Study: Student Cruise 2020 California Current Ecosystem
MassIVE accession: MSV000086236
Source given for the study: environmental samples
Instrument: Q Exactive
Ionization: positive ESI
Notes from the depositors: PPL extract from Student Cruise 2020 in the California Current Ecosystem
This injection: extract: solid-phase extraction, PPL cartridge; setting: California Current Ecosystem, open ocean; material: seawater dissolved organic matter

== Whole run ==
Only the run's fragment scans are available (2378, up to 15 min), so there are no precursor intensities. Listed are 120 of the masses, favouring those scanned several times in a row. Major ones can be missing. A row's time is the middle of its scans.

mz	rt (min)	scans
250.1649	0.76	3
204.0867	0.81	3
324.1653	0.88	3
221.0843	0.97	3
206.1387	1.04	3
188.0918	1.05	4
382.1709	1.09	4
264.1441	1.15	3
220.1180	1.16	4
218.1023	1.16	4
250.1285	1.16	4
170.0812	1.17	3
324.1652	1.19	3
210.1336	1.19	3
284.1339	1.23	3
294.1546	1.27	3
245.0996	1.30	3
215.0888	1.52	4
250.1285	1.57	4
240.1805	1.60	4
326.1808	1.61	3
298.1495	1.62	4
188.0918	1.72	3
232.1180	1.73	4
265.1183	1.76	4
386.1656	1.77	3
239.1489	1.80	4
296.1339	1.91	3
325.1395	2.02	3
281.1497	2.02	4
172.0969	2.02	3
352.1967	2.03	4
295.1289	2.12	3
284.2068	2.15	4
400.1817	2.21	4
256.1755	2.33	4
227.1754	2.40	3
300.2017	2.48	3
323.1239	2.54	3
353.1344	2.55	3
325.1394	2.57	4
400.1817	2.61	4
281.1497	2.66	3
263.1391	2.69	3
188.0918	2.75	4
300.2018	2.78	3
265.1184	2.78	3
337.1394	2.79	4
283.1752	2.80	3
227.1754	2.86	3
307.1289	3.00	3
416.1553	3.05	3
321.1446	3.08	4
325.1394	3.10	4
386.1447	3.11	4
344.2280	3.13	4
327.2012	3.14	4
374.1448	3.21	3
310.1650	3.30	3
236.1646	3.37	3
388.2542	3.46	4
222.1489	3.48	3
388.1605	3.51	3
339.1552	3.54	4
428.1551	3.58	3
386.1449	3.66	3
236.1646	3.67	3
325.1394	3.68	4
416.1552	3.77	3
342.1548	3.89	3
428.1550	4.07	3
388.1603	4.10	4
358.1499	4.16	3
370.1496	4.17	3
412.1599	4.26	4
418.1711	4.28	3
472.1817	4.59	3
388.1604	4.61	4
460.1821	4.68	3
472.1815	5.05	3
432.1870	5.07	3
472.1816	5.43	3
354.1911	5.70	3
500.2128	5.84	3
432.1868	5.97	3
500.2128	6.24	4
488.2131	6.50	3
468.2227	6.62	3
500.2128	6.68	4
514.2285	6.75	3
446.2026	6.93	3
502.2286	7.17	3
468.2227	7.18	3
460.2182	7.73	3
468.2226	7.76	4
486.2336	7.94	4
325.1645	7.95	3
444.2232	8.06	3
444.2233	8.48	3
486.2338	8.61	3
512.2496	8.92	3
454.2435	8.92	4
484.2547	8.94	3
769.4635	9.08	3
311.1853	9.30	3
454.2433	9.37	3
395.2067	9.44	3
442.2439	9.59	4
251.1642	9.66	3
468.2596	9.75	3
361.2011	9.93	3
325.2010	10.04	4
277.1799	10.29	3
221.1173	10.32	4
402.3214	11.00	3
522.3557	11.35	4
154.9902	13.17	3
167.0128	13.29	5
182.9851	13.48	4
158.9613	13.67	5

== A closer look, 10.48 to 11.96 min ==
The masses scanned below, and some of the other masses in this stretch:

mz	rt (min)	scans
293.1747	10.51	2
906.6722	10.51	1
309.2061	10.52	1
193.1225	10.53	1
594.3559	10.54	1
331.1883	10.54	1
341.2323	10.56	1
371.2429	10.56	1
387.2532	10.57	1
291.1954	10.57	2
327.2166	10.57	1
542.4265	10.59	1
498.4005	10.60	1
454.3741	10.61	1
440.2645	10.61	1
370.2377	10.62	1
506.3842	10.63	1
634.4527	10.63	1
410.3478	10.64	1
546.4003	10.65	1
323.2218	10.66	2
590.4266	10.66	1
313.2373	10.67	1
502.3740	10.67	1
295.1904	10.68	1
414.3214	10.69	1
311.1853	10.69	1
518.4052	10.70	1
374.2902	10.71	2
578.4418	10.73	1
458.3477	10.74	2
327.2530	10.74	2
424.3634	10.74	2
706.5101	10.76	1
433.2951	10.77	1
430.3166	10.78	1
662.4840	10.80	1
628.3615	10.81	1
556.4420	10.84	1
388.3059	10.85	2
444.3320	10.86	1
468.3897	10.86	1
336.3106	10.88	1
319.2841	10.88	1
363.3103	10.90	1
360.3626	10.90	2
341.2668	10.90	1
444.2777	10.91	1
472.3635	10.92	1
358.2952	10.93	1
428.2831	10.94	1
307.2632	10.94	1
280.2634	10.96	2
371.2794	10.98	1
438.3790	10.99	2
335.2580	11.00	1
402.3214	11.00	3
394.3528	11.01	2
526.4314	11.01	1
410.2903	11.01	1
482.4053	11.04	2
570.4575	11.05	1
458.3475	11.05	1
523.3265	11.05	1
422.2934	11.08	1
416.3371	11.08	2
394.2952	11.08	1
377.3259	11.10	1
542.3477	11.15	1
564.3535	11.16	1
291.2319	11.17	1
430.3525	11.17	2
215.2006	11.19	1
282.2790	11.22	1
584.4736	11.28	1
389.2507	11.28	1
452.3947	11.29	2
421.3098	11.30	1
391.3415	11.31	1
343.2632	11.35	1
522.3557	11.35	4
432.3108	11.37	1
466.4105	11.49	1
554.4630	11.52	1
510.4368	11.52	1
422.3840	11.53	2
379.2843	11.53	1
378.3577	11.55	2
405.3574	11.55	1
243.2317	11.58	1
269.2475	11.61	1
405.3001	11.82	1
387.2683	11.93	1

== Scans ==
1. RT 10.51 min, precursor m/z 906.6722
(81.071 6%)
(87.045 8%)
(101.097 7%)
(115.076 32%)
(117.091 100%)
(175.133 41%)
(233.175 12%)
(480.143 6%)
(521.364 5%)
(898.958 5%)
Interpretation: [M+NH4]+ of C45H92O16, probably CC(O)COC(C)COC(C)COC(C)COC(C)COC(C)COC(C)COC(C)COC(C)COC(C)COC(C)COC(C)COC(C)COC(C)COC(C)CO. (p = 0.75). Likely class: Organooxygen compounds.
Structure candidates for C45H92O16 [M+NH4]+, most likely first: CC(O)COC(C)COC(C)COC(C)COC(C)COC(C)COC(C)COC(C)COC(C)COC(C)COC(C)COC(C)COC(C)COC(C)COC(C)CO 0.75 | something else 0.25
Annotated peaks: m/z 81.071 C6H9+ | m/z 87.045 C4H7O2+ | m/z 101.097 C6H13O+ | m/z 115.076 C6H11O2+ | m/z 117.091 C6H13O2+ | m/z 175.133 C9H19O3+ | m/z 233.175 C12H25O4+

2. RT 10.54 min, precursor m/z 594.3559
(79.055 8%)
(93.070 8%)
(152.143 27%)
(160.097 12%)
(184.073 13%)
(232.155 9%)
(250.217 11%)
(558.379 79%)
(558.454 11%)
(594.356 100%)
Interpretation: Mass differences fit HCl to 558.379. By mass alone: 160.097 C7H14NO3+, 152.143 C10H18N+, 93.070 C7H9+.

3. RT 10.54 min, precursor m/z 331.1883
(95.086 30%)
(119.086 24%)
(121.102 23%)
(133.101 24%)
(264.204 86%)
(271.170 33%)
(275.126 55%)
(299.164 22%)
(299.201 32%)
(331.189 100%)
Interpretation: Likely formula C18H28O4 ([M+Na]+, ion C18H28NaO4+). Another ion of the same compound would help confirm this. (p = 0.80).
Annotated peaks: m/z 95.086 C7H11+ | m/z 119.086 C9H11+ | m/z 121.102 C9H13+ | m/z 133.101 C10H13+ | m/z 271.170 C18H23O2+ | m/z 275.126 C14H20NaO4+ | m/z 331.189 precursor

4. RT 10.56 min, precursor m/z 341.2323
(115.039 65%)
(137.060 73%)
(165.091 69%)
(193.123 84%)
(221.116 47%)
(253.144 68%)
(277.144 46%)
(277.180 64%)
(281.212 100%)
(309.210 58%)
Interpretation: Likely formula C19H32O5 ([M+H]+, ion C19H33O5+). (p = 0.77).
Annotated peaks: m/z 115.039 C5H7O3+ | m/z 137.060 C8H9O2+ | m/z 165.091 C10H13O2+ | m/z 193.123 C12H17O2+ | m/z 253.144 C14H21O4+ | m/z 277.180 C17H25O3+ | m/z 281.212 C17H29O3+

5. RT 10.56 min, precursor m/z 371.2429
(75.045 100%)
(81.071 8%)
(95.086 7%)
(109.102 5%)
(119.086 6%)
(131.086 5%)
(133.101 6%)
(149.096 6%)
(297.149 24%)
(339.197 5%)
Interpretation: Tentative composition C20H35O6+. (p = 0.80).
Annotated peaks: m/z 75.045 C3H7O2+ | m/z 81.071 C6H9+ | m/z 95.086 C7H11+ | m/z 109.102 C8H13+ | m/z 119.086 C9H11+ | m/z 131.086 C10H11+ | m/z 133.101 C10H13+ | m/z 149.096 C10H13O+

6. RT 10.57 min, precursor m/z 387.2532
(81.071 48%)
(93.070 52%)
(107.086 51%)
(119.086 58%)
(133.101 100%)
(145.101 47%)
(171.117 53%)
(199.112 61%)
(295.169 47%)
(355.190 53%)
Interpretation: Ion formula C24H35O4+; adduct and structure open. (p = 0.96).
Structure candidates for C24H34O4 [M+H]+, most likely first: CC=C(C)C(O)C(C)=CC(C)=CC=CC=CC1(C)C2OC(=O)C1(C)C(O)C2C (in silico) 0.05 | COC1OC2CCC3C2C2C4C5C(C6CCC7OC(OC)C(C)(C34)C5C76)C12C 0.05 | something else 0.90
Annotated peaks: m/z 81.071 C6H9+ | m/z 93.070 C7H9+ | m/z 107.086 C8H11+ | m/z 119.086 C9H11+ | m/z 133.101 C10H13+ | m/z 145.101 C11H13+ | m/z 171.117 C13H15+ | m/z 199.112 C14H15O+

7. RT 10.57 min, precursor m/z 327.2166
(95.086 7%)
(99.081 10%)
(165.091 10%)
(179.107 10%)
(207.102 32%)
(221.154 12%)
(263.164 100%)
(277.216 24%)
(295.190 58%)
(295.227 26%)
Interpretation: Tentative composition C18H31O5+. (p = 0.75).
Annotated peaks: m/z 95.086 C7H11+ | m/z 99.081 C6H11O+ | m/z 165.091 C10H13O2+ | m/z 179.107 C11H15O2+ | m/z 221.154 C14H21O2+ | m/z 263.164 C16H23O3+ | m/z 295.190 C17H27O4+

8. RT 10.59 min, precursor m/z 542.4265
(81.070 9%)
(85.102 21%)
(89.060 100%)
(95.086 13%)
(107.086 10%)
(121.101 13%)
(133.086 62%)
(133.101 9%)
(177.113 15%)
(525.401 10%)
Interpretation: Likely formula C27H56O9 ([M+NH4]+, ion C27H60NO9+). (p = 0.94). Likely class: Organooxygen compounds.
Structure candidates for C27H56O9 [M+NH4]+, most likely first: CCCCCCCCCCCOCCOCCOCCOCCOCCOCCOCCOCCO 0.52 | something else 0.48
Annotated peaks: m/z 81.070 C6H9+ | m/z 85.102 C6H13+ | m/z 89.060 C4H9O2+ | m/z 95.086 C7H11+ | m/z 107.086 C8H11+ | m/z 121.101 C9H13+ | m/z 133.086 C6H13O3+ | m/z 133.101 C10H13+ | m/z 177.113 C8H17O4+ | m/z 525.401 C27H57O9+

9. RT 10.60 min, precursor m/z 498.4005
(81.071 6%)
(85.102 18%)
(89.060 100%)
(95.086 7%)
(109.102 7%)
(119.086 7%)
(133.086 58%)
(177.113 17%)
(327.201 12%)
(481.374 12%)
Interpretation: Likely formula C25H52O8 ([M+NH4]+, ion C25H56NO8+). (p = 0.96). Likely class: Organooxygen compounds.
Structure candidates for C25H52O8 [M+NH4]+, most likely first: CCCCCCCCCCCOCCOCCOCCOCCOCCOCCOCCO 0.37 | something else 0.63
Annotated peaks: m/z 81.071 C6H9+ | m/z 85.102 C6H13+ | m/z 89.060 C4H9O2+ | m/z 95.086 C7H11+ | m/z 109.102 C8H13+ | m/z 119.086 C9H11+ | m/z 133.086 C6H13O3+ | m/z 177.113 C8H17O4+ | m/z 327.201 C14H31O8+ | m/z 481.374 C25H53O8+

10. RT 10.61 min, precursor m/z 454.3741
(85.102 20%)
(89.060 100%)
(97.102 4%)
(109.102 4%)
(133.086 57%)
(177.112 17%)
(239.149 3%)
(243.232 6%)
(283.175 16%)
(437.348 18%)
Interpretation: [M+NH4]+ of C23H48O7; a weak lead is CCCCCCCCCCCOCCOCCOCCOCCOCCOCCO or something close to it. (p = 0.66). Likely class: Organooxygen compounds.
Annotated peaks: m/z 85.102 C6H13+ | m/z 89.060 C4H9O2+ | m/z 133.086 C6H13O3+ | m/z 177.112 C8H17O4+ | m/z 243.232 C15H31O2+ | m/z 283.175 C12H27O7+ | m/z 437.348 C23H49O7+

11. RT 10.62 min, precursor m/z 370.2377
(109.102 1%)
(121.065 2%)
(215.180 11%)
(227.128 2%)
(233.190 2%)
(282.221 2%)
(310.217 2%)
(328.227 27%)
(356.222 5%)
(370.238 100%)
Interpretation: Ion formula C23H32NO3+; adduct and structure open. (p = 1.00).
Annotated peaks: m/z 109.102 C8H13+ | m/z 121.065 C8H9O+ | m/z 215.180 C16H23+ | m/z 233.190 C16H25O+ | m/z 310.217 C21H28NO+ | m/z 328.227 C21H30NO2+ | m/z 356.222 C22H30NO3+ | m/z 370.238 precursor

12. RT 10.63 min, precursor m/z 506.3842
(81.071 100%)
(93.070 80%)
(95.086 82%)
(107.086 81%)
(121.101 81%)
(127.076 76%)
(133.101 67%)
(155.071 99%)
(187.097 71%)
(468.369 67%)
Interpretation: Tentative composition C30H52NO5+. (p = 0.90).
Annotated peaks: m/z 81.071 C6H9+ | m/z 93.070 C7H9+ | m/z 95.086 C7H11+ | m/z 107.086 C8H11+ | m/z 121.101 C9H13+ | m/z 127.076 C7H11O2+ | m/z 133.101 C10H13+ | m/z 155.071 C8H11O3+ | m/z 187.097 C9H15O4+ | m/z 468.369 C27H50NO5+

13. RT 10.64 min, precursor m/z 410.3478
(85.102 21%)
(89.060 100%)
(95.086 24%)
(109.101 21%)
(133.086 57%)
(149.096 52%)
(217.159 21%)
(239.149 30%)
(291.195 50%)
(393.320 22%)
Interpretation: [M+NH4]+ of C21H44O6; a weak lead is 2-[2-[2-[2-(2-undecoxyethoxy)ethoxy]ethoxy]ethoxy]ethanol, CCCCCCCCCCCOCCOCCOCCOCCOCCO or something close to it. (p = 0.60). Likely class: Organooxygen compounds. A better scan would help confirm this.
Annotated peaks: m/z 85.102 C6H13+ | m/z 95.086 C7H11+ | m/z 109.101 C8H13+ | m/z 149.096 C10H13O+ | m/z 217.159 C15H21O+ | m/z 239.149 C10H23O6+

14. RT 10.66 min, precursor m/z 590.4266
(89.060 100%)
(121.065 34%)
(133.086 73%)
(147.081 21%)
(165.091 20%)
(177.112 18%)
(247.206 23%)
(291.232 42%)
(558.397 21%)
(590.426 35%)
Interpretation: Ion formula C31H60NO9+; adduct and structure open. (p = 1.00). Likely class: Phenol ethers.
Annotated peaks: m/z 121.065 C8H9O+ | m/z 147.081 C10H11O+ | m/z 165.091 C10H13O2+ | m/z 247.206 C17H27O+ | m/z 291.232 C19H31O2+ | m/z 590.426 precursor

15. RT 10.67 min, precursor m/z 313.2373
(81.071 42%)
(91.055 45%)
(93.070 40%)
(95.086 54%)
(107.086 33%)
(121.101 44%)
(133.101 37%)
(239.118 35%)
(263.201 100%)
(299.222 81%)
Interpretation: Likely formula C18H32O4 ([M+H]+, ion C18H33O4+). (p = 0.83).
Annotated peaks: m/z 81.071 C6H9+ | m/z 91.055 C7H7+ | m/z 93.070 C7H9+ | m/z 95.086 C7H11+ | m/z 107.086 C8H11+ | m/z 121.101 C9H13+ | m/z 133.101 C10H13+ | m/z 263.201 C17H27O2+ | m/z 299.222 C17H31O4+

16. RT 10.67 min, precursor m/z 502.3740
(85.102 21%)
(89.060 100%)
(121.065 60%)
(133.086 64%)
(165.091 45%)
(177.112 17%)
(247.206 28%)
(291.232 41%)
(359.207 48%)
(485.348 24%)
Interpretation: Likely formula C27H48O7 ([M+NH4]+, ion C27H52NO7+). (p = 1.00). Likely class: Benzene and substituted derivatives.
Structure candidates for C27H48O7 [M+NH4]+, most likely first: CCCCCCC(C)(C)c1ccc(OCCOCCOCCOCCOCCOCCO)cc1 0.21 | CCCCCCCCCc1ccc(OCCOCCOCCOCCOCCOCCO)cc1 0.14 | something else 0.65
Annotated peaks: m/z 85.102 C6H13+ | m/z 121.065 C8H9O+ | m/z 165.091 C10H13O2+ | m/z 247.206 C17H27O+ | m/z 359.207 C18H31O7+ | m/z 485.348 C27H49O7+

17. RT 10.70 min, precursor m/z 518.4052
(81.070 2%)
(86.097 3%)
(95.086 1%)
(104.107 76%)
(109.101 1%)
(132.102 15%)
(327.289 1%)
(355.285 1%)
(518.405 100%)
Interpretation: Ion formula C28H56NO7+; adduct and structure open. (p = 0.98).
Annotated peaks: m/z 104.107 C5H14NO+ | m/z 132.102 C6H14NO2+ | m/z 518.405 precursor

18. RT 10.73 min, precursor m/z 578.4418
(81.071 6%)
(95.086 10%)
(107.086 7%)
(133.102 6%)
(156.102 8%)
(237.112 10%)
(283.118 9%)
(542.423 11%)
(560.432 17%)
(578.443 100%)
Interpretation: Ion formula C34H60NO6+; adduct and structure open. (p = 0.99).
Annotated peaks: m/z 81.071 C6H9+ | m/z 95.086 C7H11+ | m/z 107.086 C8H11+ | m/z 133.102 C10H13+ | m/z 156.102 C8H14NO2+ | m/z 283.118 C14H19O6+ | m/z 542.423 C34H56NO4+ | m/z 560.432 C34H58NO5+ | m/z 578.443 precursor

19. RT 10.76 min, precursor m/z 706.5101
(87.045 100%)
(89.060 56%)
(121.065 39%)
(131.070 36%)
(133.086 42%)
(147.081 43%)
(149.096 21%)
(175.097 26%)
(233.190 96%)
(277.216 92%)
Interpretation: Likely formula C37H68O11 ([M+NH4]+, ion C37H72NO11+). (p = 0.93).
Annotated peaks: m/z 87.045 C4H7O2+ | m/z 121.065 C8H9O+ | m/z 131.070 C6H11O3+ | m/z 147.081 C10H11O+ | m/z 149.096 C10H13O+ | m/z 175.097 C8H15O4+ | m/z 233.190 C16H25O+ | m/z 277.216 C18H29O2+

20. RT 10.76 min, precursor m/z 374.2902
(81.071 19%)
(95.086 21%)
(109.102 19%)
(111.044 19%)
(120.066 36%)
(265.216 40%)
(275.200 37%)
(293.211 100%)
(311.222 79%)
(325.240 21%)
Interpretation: Ion formula C20H40NO5+; adduct and structure open. (p = 1.00).
Annotated peaks: m/z 81.071 C6H9+ | m/z 95.086 C7H11+ | m/z 109.102 C8H13+ | m/z 111.044 C6H7O2+ | m/z 265.216 C17H29O2+ | m/z 275.200 C18H27O2+ | m/z 293.211 C18H29O3+ | m/z 311.222 C18H31O4+

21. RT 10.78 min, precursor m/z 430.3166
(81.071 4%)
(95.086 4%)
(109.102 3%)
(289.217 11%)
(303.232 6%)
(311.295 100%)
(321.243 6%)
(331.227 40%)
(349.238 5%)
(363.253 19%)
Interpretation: Likely formula C23H40O6 ([M+NH4]+, ion C23H44NO6+). (p = 0.97).
Annotated peaks: m/z 95.086 C7H11+ | m/z 303.232 C20H31O2+ | m/z 311.295 C20H39O2+ | m/z 321.243 C20H33O3+ | m/z 331.227 C21H31O3+ | m/z 349.238 C21H33O4+

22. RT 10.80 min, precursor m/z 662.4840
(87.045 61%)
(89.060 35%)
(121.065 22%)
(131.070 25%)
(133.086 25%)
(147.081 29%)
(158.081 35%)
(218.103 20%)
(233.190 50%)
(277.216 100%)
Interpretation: Ion formula C35H68NO10+; adduct and structure open. (p = 0.97).
Annotated peaks: m/z 87.045 C4H7O2+ | m/z 121.065 C8H9O+ | m/z 131.070 C6H11O3+ | m/z 147.081 C10H11O+ | m/z 158.081 C7H12NO3+ | m/z 218.103 C9H16NO5+ | m/z 233.190 C16H25O+ | m/z 277.216 C18H29O2+

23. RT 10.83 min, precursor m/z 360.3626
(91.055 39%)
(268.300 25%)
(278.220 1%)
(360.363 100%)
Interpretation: Ion formula C25H46N+; adduct and structure open. (p = 1.00). Likely class: Benzene and substituted derivatives.
Annotated peaks: m/z 91.055 C7H7+ | m/z 268.300 C18H38N+ | m/z 360.363 precursor

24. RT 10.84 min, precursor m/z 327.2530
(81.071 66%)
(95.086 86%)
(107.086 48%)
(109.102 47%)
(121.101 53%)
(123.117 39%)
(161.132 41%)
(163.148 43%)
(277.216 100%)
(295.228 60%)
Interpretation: Likely formula C19H34O4 ([M+H]+, ion C19H35O4+). (p = 0.73).
Annotated peaks: m/z 81.071 C6H9+ | m/z 95.086 C7H11+ | m/z 107.086 C8H11+ | m/z 109.102 C8H13+ | m/z 121.101 C9H13+ | m/z 123.117 C9H15+ | m/z 161.132 C12H17+ | m/z 163.148 C12H19+ | m/z 277.216 C18H29O2+ | m/z 295.228 C18H31O3+

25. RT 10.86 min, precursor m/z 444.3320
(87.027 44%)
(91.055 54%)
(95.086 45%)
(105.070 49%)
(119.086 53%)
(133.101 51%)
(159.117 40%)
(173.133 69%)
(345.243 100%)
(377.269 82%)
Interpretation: Tentative composition C24H46NO6+. (p = 0.55).
Annotated peaks: m/z 91.055 C7H7+ | m/z 95.086 C7H11+ | m/z 105.070 C8H9+ | m/z 119.086 C9H11+ | m/z 133.101 C10H13+ | m/z 159.117 C12H15+ | m/z 173.133 C13H17+ | m/z 345.243 C22H33O3+ | m/z 377.269 C23H37O4+

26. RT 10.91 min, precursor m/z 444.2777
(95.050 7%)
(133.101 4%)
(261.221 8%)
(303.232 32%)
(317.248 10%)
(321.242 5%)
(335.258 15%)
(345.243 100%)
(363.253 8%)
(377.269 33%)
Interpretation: Tentative composition C23H42NO5S+. (p = 0.78).
Annotated peaks: m/z 95.050 C6H7O+ | m/z 261.221 C18H29O+ | m/z 303.232 C20H31O2+ | m/z 317.248 C21H33O2+ | m/z 321.242 C20H33O3+ | m/z 335.258 C21H35O3+ | m/z 345.243 C22H33O3+ | m/z 363.253 C22H35O4+ | m/z 377.269 C23H37O4+

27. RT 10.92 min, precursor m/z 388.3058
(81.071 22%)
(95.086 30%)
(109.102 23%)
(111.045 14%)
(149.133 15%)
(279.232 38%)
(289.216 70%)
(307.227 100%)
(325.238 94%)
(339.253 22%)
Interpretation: Likely formula C21H38O5 ([M+NH4]+, ion C21H42NO5+). (p = 0.97).
Annotated peaks: m/z 81.071 C6H9+ | m/z 95.086 C7H11+ | m/z 109.102 C8H13+ | m/z 111.045 C6H7O2+ | m/z 149.133 C11H17+ | m/z 279.232 C18H31O2+ | m/z 289.216 C19H29O2+ | m/z 307.227 C19H31O3+ | m/z 325.238 C19H33O4+ | m/z 339.253 C20H35O4+

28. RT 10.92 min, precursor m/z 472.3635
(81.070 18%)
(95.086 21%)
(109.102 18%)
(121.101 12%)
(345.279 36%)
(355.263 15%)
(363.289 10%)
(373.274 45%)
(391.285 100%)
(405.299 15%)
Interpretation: Likely formula C26H46O6 ([M+NH4]+, ion C26H50NO6+). (p = 0.98).
Annotated peaks: m/z 81.070 C6H9+ | m/z 95.086 C7H11+ | m/z 109.102 C8H13+ | m/z 121.101 C9H13+ | m/z 345.279 C23H37O2+ | m/z 373.274 C24H37O3+ | m/z 391.285 C24H39O4+

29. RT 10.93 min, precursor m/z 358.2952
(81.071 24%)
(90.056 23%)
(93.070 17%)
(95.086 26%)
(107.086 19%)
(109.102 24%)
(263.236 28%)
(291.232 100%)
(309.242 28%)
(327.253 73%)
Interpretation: Ion formula C20H40NO4+; adduct and structure open. (p = 1.00).
Annotated peaks: m/z 81.071 C6H9+ | m/z 93.070 C7H9+ | m/z 95.086 C7H11+ | m/z 107.086 C8H11+ | m/z 109.102 C8H13+ | m/z 291.232 C19H31O2+ | m/z 327.253 C19H35O4+

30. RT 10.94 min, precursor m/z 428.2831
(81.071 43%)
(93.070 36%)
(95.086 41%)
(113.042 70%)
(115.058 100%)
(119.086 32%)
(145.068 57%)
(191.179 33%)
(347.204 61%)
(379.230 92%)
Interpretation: Likely formula C23H38O4S ([M+NH4]+, ion C23H42NO4S+). (p = 0.96).
Annotated peaks: m/z 81.071 C6H9+ | m/z 93.070 C7H9+ | m/z 95.086 C7H11+ | m/z 113.042 C6H9S+ | m/z 115.058 C6H11S+ | m/z 119.086 C9H11+ | m/z 145.068 C7H13OS+ | m/z 191.179 C14H23+ | m/z 347.204 C21H31O2S+ | m/z 379.230 C22H35O3S+

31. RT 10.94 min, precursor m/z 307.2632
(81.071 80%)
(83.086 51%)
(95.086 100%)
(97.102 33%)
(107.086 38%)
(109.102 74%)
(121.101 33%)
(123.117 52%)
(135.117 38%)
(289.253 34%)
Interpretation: Ion formula C20H35O2+; adduct and structure open. (p = 1.00).
Annotated peaks: m/z 81.071 C6H9+ | m/z 83.086 C6H11+ | m/z 95.086 C7H11+ | m/z 97.102 C7H13+ | m/z 107.086 C8H11+ | m/z 109.102 C8H13+ | m/z 121.101 C9H13+ | m/z 123.117 C9H15+ | m/z 135.117 C10H15+ | m/z 289.253 C20H33O+

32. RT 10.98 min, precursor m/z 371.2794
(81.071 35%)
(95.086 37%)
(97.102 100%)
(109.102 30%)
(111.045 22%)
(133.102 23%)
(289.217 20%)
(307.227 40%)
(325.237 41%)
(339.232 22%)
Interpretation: Likely formula C21H38O5 ([M+H]+, ion C21H39O5+). (p = 0.75).
Annotated peaks: m/z 81.071 C6H9+ | m/z 95.086 C7H11+ | m/z 97.102 C7H13+ | m/z 109.102 C8H13+ | m/z 111.045 C6H7O2+ | m/z 133.102 C10H13+ | m/z 289.217 C19H29O2+ | m/z 307.227 C19H31O3+

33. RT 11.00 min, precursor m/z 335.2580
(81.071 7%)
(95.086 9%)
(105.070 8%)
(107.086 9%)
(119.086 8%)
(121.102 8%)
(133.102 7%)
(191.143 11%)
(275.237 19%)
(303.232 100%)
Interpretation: Ion formula C21H35O3+; adduct and structure open. (p = 1.00).
Annotated peaks: m/z 81.071 C6H9+ | m/z 95.086 C7H11+ | m/z 105.070 C8H9+ | m/z 107.086 C8H11+ | m/z 119.086 C9H11+ | m/z 121.102 C9H13+ | m/z 133.102 C10H13+ | m/z 191.143 C13H19O+ | m/z 275.237 C19H31O+ | m/z 303.232 C20H31O2+

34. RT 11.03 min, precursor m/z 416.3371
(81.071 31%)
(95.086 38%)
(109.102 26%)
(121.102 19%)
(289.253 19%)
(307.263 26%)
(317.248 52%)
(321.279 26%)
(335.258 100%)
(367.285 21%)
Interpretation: Likely formula C23H42O5 ([M+NH4]+, ion C23H46NO5+). (p = 0.97).
Annotated peaks: m/z 81.071 C6H9+ | m/z 95.086 C7H11+ | m/z 109.102 C8H13+ | m/z 121.102 C9H13+ | m/z 289.253 C20H33O+ | m/z 307.263 C20H35O2+ | m/z 317.248 C21H33O2+ | m/z 321.279 C21H37O2+ | m/z 335.258 C21H35O3+ | m/z 367.285 C22H39O4+

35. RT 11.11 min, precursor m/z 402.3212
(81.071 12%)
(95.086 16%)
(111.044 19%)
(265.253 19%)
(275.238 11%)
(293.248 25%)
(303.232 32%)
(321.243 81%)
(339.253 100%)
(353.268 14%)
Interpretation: Likely formula C22H40O5 ([M+NH4]+, ion C22H44NO5+). (p = 0.98).
Annotated peaks: m/z 81.071 C6H9+ | m/z 95.086 C7H11+ | m/z 111.044 C6H7O2+ | m/z 265.253 C18H33O+ | m/z 275.238 C19H31O+ | m/z 293.248 C19H33O2+ | m/z 303.232 C20H31O2+ | m/z 321.243 C20H33O3+ | m/z 339.253 C20H35O4+

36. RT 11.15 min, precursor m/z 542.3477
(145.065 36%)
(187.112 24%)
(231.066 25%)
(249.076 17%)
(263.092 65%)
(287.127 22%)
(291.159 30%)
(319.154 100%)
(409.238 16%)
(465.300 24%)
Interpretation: Likely formula C32H44O6 ([M+NH4]+, ion C32H48NO6+). (p = 0.99).
Annotated peaks: m/z 145.065 C10H9O+ | m/z 187.112 C13H15O+ | m/z 231.066 C13H11O4+ | m/z 249.076 C13H13O5+ | m/z 263.092 C14H15O5+ | m/z 291.159 C17H23O4+ | m/z 319.154 C18H23O5+ | m/z 409.238 C26H33O4+ | m/z 465.300 C30H41O4+

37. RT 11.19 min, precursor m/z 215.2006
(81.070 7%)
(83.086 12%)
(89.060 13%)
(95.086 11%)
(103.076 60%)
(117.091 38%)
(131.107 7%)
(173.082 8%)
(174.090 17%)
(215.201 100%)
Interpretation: Likely formula C13H26O2 ([M+H]+, ion C13H27O2+). (p = 0.97).
Annotated peaks: m/z 81.070 C6H9+ | m/z 83.086 C6H11+ | m/z 95.086 C7H11+ | m/z 103.076 C5H11O2+ | m/z 117.091 C6H13O2+ | m/z 131.107 C7H15O2+ | m/z 215.201 precursor

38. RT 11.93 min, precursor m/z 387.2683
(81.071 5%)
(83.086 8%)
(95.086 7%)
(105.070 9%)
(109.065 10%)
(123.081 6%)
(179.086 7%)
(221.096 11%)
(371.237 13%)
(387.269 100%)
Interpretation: Candidate ion formulas, none certain: C28H35O+ 0.86. If C28H35O+: fragments: 371.237 C27H31O+, 221.096 C16H13O+, 179.086 C14H11+, 123.081 C8H11O+, 109.065 C7H9O+, 105.070 C8H9+, 95.086 C7H11+, 83.086 C6H11+, 81.071 C6H9+.

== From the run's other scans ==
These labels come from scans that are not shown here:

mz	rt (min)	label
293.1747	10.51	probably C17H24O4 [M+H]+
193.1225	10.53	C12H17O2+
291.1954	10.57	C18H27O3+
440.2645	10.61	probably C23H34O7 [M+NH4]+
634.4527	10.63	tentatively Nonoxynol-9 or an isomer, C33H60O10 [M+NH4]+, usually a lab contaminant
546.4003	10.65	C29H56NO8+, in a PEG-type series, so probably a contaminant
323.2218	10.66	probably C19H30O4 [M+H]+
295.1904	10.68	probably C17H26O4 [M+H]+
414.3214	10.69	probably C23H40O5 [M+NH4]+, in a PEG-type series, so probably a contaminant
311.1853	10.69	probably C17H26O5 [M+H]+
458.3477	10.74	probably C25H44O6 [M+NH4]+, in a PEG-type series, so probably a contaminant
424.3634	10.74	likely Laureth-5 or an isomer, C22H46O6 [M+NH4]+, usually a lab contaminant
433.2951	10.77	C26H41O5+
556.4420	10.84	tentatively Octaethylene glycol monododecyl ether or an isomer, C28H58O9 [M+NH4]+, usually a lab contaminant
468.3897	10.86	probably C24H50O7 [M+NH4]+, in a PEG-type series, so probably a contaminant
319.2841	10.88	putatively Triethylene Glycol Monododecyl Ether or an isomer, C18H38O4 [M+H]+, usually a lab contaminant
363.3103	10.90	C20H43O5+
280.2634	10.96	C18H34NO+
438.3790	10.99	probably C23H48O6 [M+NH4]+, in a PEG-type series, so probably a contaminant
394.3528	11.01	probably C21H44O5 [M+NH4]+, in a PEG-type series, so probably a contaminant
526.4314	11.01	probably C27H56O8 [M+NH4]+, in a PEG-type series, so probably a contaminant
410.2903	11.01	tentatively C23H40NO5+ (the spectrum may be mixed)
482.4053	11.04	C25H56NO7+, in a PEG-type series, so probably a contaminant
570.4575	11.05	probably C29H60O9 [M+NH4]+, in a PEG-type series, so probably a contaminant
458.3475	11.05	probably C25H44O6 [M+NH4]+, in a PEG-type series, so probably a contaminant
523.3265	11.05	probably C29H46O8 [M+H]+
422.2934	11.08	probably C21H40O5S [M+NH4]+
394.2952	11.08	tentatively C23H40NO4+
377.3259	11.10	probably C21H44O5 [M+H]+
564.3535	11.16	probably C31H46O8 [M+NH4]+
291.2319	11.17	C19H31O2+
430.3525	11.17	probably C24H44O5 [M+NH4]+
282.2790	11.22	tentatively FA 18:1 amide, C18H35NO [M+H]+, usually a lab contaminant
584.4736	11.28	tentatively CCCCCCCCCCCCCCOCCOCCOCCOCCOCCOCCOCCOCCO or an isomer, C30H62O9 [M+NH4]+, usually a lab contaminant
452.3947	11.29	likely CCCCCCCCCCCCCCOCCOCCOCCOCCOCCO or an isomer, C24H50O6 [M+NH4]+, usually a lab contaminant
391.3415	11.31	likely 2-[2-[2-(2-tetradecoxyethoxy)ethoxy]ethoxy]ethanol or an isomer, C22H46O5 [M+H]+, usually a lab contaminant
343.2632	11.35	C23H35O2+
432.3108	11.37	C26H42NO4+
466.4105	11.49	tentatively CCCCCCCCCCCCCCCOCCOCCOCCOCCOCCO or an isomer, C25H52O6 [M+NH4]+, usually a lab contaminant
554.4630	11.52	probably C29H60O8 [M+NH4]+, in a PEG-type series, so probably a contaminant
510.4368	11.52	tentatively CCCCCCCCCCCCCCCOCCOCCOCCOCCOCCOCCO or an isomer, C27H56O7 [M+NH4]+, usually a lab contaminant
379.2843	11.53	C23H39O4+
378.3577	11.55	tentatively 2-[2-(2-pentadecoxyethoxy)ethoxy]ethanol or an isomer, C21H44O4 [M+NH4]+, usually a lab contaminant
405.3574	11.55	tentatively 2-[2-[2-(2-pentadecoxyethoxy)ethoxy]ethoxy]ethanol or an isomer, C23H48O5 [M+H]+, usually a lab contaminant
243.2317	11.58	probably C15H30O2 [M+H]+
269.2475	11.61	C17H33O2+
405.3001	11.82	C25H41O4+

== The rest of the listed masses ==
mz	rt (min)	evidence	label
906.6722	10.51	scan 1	likely CC(O)COC(C)COC(C)COC(C)COC(C)COC(C)COC(C)COC(C)COC(C)COC(C)COC(C)COC(C)COC(C)COC(C)COC(C)CO, C45H92O16 [M+NH4]+, usually a lab contaminant
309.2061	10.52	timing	probably [M+H]+ of the molecule that gives 331.1883 (C18H28O4)
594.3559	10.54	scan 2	not assigned
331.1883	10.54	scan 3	probably C18H28O4 [M+Na]+
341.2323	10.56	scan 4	probably C19H32O5 [M+H]+
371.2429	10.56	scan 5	tentatively C20H35O6+
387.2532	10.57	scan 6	C24H35O4+
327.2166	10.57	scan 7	tentatively C18H31O5+
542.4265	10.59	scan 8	probably C27H56O9 [M+NH4]+
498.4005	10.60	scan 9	probably C25H52O8 [M+NH4]+
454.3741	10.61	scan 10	tentatively CCCCCCCCCCCOCCOCCOCCOCCOCCOCCO or an isomer, C23H48O7 [M+NH4]+, usually a lab contaminant
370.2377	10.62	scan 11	C23H32NO3+
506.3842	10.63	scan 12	tentatively C30H52NO5+
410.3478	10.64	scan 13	tentatively 2-[2-[2-[2-(2-undecoxyethoxy)ethoxy]ethoxy]ethoxy]ethanol or an isomer, C21H44O6 [M+NH4]+, usually a lab contaminant
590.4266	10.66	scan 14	C31H60NO9+, in a PEG-type series, so probably a contaminant
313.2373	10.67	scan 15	probably C18H32O4 [M+H]+
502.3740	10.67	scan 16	probably C27H48O7 [M+NH4]+, in a PEG-type series, so probably a contaminant
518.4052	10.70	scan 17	C28H56NO7+
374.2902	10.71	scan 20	C20H40NO5+
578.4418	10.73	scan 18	C34H60NO6+
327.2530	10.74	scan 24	probably C19H34O4 [M+H]+
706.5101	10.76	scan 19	probably C37H68O11 [M+NH4]+
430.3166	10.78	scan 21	probably C23H40O6 [M+NH4]+
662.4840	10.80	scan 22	C35H68NO10+
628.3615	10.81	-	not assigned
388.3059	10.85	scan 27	probably C21H38O5 [M+NH4]+
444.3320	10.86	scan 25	tentatively C24H46NO6+
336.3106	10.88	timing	probably [M+NH4]+ of the molecule that gives 319.2841 (putatively Triethylene Glycol Monododecyl Ether or an isomer), usually a lab contaminant
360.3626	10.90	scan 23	C25H46N+
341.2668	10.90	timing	probably [M+Na]+ of the molecule that gives 319.2841 (putatively Triethylene Glycol Monododecyl Ether or an isomer), usually a lab contaminant
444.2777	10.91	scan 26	tentatively C23H42NO5S+
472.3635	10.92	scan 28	probably C26H46O6 [M+NH4]+
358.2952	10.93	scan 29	C20H40NO4+
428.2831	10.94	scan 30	probably C23H38O4S [M+NH4]+
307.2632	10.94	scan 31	C20H35O2+
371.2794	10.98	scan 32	probably C21H38O5 [M+H]+
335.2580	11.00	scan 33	C21H35O3+
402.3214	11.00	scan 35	probably C22H40O5 [M+NH4]+
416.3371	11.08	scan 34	probably C23H42O5 [M+NH4]+
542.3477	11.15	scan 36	probably C32H44O6 [M+NH4]+
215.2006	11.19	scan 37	probably C13H26O2 [M+H]+
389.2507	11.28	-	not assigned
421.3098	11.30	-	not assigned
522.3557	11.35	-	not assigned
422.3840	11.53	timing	probably [M+NH4]+ of the molecule that gives 405.3574 (C23H48O5), usually a lab contaminant
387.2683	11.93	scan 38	not assigned

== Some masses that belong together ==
- At 10.54 min, 2 masses probably come from one molecule, C18H28O4: 331.1883 [M+Na]+ and 309.2061 [M+H]+.
- At 10.88 min, 3 masses probably come from one molecule, putatively Triethylene Glycol Monododecyl Ether or an isomer (C18H38O4), usually a lab contaminant: 319.2841 [M+H]+, 341.2668 [M+Na]+ and 336.3106 [M+NH4]+.
- At 11.55 min, 2 masses probably come from one molecule, tentatively 2-[2-[2-(2-pentadecoxyethoxy)ethoxy]ethoxy]ethanol or an isomer (C23H48O5), usually a lab contaminant: 405.3574 [M+H]+ and 422.3840 [M+NH4]+.